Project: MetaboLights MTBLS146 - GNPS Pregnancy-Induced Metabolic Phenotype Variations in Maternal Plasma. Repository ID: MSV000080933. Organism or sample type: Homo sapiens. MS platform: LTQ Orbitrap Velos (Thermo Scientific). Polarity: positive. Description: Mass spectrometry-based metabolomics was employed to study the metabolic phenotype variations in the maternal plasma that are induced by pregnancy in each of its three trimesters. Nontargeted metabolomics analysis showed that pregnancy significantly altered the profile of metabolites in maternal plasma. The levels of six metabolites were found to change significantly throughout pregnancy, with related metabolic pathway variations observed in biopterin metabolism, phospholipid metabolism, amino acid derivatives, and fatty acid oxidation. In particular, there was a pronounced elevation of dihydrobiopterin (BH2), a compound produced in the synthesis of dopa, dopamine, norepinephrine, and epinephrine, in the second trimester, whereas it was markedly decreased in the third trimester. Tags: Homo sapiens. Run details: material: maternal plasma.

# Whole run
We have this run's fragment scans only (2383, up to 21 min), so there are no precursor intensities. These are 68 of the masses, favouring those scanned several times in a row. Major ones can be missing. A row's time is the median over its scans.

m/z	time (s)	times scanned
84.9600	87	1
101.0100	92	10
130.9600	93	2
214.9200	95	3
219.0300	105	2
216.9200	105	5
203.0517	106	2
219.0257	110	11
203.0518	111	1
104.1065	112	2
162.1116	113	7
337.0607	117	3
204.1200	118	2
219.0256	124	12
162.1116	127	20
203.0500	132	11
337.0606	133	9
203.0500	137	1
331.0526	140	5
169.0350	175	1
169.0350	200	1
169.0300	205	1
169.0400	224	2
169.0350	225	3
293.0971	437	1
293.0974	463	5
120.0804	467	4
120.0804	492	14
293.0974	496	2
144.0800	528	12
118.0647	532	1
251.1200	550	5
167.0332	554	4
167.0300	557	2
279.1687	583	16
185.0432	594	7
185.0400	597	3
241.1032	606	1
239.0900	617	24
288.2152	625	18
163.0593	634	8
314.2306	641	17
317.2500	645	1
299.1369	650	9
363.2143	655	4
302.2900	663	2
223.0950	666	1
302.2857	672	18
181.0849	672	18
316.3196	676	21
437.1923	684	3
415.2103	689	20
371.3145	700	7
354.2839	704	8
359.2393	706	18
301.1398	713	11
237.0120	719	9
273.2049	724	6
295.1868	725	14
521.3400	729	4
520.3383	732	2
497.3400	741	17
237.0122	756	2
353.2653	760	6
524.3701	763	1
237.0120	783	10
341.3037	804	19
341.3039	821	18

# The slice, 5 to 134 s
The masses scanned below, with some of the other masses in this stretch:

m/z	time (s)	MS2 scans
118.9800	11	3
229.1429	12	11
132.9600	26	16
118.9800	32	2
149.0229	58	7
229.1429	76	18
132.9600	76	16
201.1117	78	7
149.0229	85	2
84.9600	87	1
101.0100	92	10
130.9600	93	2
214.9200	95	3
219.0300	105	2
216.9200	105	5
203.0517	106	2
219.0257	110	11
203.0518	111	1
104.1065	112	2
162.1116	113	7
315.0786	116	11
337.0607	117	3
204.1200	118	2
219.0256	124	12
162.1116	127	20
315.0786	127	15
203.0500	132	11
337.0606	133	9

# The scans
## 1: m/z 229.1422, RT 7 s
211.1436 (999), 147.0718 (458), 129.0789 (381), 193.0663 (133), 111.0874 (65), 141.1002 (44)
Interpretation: Best ion formula, uncertain: C12H21O4+. A better scan would help confirm this. Some main peaks are unassigned, so the spectrum may be mixed.

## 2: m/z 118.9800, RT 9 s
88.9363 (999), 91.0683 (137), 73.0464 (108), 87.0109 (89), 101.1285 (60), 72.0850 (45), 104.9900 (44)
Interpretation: Reads as inorganic or metal-containing ion. A better scan would help confirm this. Confidence 0.78.

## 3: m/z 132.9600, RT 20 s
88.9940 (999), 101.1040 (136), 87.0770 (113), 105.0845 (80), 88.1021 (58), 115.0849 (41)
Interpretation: Reads as inorganic or metal-containing ion. A better scan would help confirm this. Confidence 0.78.

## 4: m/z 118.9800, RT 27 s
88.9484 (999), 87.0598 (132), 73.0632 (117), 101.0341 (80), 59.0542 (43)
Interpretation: Reads as inorganic or metal-containing ion. A better scan would help confirm this. Confidence 0.78.

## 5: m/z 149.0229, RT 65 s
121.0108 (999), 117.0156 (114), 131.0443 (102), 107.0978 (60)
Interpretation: Best ion formula, uncertain: C8H5O3+. A better scan would help confirm this. Some main peaks are unassigned, so the spectrum may be mixed.

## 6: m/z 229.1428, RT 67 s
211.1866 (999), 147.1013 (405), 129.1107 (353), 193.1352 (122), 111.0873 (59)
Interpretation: Ion formula C12H21O4+; adduct and structure open. A better scan would help confirm this. Some main peaks are unassigned, so the spectrum may be mixed.

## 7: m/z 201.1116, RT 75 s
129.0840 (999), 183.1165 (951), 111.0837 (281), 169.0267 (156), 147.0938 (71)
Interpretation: Best ion formula, uncertain: C10H17O4+. A better scan would help confirm this. Some main peaks are unassigned, so the spectrum may be mixed.

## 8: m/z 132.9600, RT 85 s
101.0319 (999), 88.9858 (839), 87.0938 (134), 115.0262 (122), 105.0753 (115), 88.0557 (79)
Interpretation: Reads as inorganic or metal-containing ion. A better scan would help confirm this. Confidence 0.78.

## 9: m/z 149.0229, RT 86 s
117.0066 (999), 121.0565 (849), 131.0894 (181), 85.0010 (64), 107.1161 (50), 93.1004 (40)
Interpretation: Best ion formula, uncertain: C8H5O3+. A better scan would help confirm this. Some main peaks are unassigned, so the spectrum may be mixed.

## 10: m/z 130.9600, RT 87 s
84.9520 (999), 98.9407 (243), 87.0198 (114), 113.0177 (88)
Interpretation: Reads as inorganic or metal-containing ion. A better scan would help confirm this. Confidence 0.78.

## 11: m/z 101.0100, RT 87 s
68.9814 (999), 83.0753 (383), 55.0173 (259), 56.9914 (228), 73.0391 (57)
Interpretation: Reads as inorganic or metal-containing ion. A better scan would help confirm this. Confidence 0.69.

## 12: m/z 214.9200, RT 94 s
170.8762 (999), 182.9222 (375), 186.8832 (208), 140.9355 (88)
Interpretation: Reads as inorganic or metal-containing ion. Confidence 0.80.

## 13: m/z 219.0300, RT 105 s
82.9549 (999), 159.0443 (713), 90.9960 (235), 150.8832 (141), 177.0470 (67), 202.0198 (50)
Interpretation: Reads as inorganic or metal-containing ion. A better scan would help confirm this. Confidence 0.78.

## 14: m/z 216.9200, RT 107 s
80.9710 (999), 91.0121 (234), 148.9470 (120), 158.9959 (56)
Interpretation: Reads as inorganic or metal-containing ion. Confidence 0.80.

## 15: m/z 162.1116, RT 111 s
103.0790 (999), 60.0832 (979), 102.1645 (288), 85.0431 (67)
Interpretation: Best ion formula, uncertain: C7H16NO3+. A better scan would help confirm this. Some main peaks are unassigned, so the spectrum may be mixed.

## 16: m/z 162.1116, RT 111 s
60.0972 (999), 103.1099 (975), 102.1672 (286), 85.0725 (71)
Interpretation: Best ion formula, uncertain: C7H16NO3+. A better scan would help confirm this. Some main peaks are unassigned, so the spectrum may be mixed.

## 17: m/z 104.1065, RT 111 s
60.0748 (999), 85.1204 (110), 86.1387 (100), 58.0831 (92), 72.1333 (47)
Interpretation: Best ion formula, uncertain: C5H14NO+. Some main peaks are unassigned, so the spectrum may be mixed.

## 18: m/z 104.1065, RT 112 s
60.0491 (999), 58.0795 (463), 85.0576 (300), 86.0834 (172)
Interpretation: Best ion formula, uncertain: C5H14NO+. A better scan would help confirm this. Some main peaks are unassigned, so the spectrum may be mixed.

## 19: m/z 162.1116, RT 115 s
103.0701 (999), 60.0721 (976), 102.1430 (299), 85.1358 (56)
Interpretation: Best ion formula, uncertain: C7H16NO3+. A better scan would help confirm this. Some main peaks are unassigned, so the spectrum may be mixed.

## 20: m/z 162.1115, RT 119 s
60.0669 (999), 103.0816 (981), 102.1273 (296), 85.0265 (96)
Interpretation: Best ion formula, uncertain: C7H16NO3+. A better scan would help confirm this. Some main peaks are unassigned, so the spectrum may be mixed.

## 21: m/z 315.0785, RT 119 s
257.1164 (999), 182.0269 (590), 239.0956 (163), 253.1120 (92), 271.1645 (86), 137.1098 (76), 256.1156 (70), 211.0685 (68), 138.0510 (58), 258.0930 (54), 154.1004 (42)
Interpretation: Ion formula C10H16N2NaO8+; adduct and structure open. A better scan would help confirm this. Some main peaks are unassigned, so the spectrum may be mixed.

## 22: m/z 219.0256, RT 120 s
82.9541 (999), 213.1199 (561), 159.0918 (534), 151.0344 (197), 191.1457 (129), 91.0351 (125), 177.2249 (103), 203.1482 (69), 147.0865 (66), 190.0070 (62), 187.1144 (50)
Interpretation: Reads as inorganic or metal-containing ion. A better scan would help confirm this. Confidence 0.77.

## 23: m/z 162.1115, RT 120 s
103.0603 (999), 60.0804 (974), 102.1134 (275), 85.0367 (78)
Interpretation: Best ion formula, uncertain: C7H16NO3+. A better scan would help confirm this.

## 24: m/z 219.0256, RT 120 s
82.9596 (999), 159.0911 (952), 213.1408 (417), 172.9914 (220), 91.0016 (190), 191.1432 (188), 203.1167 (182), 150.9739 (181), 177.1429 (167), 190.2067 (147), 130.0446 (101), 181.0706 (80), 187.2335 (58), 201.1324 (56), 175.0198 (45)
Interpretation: Reads as inorganic or metal-containing ion. A better scan would help confirm this. Confidence 0.78.

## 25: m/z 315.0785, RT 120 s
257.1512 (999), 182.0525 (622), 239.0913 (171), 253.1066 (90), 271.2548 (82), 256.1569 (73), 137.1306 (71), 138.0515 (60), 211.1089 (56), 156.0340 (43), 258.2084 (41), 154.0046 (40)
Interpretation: Ion formula C10H16N2NaO8+; adduct and structure open. A better scan would help confirm this. Some main peaks are unassigned, so the spectrum may be mixed.

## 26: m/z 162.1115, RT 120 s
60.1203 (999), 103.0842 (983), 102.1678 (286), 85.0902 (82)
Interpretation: Best ion formula, uncertain: C7H16NO3+. A better scan would help confirm this. Some main peaks are unassigned, so the spectrum may be mixed.

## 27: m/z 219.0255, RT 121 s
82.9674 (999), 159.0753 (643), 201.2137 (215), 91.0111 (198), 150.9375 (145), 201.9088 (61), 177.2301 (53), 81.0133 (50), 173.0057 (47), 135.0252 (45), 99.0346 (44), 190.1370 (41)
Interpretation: Reads as inorganic or metal-containing ion. A better scan would help confirm this. Confidence 0.76.

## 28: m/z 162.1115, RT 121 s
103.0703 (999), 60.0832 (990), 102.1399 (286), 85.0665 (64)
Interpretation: Best ion formula, uncertain: C7H16NO3+. A better scan would help confirm this. Some main peaks are unassigned, so the spectrum may be mixed.

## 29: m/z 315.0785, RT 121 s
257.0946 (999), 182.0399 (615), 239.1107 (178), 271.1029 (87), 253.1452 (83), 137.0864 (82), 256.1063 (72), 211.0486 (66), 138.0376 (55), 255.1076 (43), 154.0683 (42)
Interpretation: Best ion formula, uncertain: C10H16N2NaO8+. A better scan would help confirm this. Some main peaks are unassigned, so the spectrum may be mixed.

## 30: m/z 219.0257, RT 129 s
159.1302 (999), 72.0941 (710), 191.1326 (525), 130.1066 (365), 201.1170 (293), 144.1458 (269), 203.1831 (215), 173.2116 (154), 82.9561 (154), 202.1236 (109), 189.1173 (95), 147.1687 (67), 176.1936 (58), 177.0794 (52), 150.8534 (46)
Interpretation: Reads as inorganic or metal-containing ion. A better scan would help confirm this. Confidence 0.78.

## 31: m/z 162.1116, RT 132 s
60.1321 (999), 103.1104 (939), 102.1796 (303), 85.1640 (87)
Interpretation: Ion formula C7H16NO3+; adduct and structure open. A better scan would help confirm this. Some main peaks are unassigned, so the spectrum may be mixed.

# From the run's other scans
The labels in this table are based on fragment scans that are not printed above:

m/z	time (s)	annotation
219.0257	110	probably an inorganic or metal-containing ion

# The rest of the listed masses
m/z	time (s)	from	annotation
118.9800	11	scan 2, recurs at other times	probably an inorganic or metal-containing ion (perhaps background, or a peak's tail)
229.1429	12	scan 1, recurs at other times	tentatively C12H21O4+ (the spectrum may be mixed) (perhaps background, or a peak's tail)
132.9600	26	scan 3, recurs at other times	probably an inorganic or metal-containing ion (perhaps background, or a peak's tail)
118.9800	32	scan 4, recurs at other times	probably an inorganic or metal-containing ion (perhaps background, or a peak's tail)
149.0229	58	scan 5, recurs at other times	tentatively C8H5O3+ (the spectrum may be mixed) (perhaps background, or a peak's tail)
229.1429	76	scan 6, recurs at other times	probably C12H21O4+ (the spectrum may be mixed) (perhaps background, or a peak's tail)
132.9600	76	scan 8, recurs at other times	probably an inorganic or metal-containing ion (perhaps background, or a peak's tail)
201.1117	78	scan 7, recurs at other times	tentatively C10H17O4+ (the spectrum may be mixed) (perhaps background, or a peak's tail)
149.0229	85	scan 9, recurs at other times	tentatively C8H5O3+ (the spectrum may be mixed) (perhaps background, or a peak's tail)
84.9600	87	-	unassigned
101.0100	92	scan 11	probably an inorganic or metal-containing ion
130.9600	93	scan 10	probably an inorganic or metal-containing ion
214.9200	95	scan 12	probably an inorganic or metal-containing ion
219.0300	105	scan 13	probably an inorganic or metal-containing ion
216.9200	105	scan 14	probably an inorganic or metal-containing ion
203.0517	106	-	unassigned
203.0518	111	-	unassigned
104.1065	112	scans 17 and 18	tentatively C5H14NO+ (the spectrum may be mixed)
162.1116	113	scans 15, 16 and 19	tentatively C7H16NO3+ (the spectrum may be mixed)
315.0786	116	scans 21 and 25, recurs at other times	probably C10H16N2NaO8+ (the spectrum may be mixed) (perhaps background, or a peak's tail)
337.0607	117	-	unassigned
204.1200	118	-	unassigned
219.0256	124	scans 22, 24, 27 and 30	probably an inorganic or metal-containing ion
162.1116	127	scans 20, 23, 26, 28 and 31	tentatively C7H16NO3+ (the spectrum may be mixed)
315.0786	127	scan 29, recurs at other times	tentatively C10H16N2NaO8+ (the spectrum may be mixed) (perhaps background, or a peak's tail)
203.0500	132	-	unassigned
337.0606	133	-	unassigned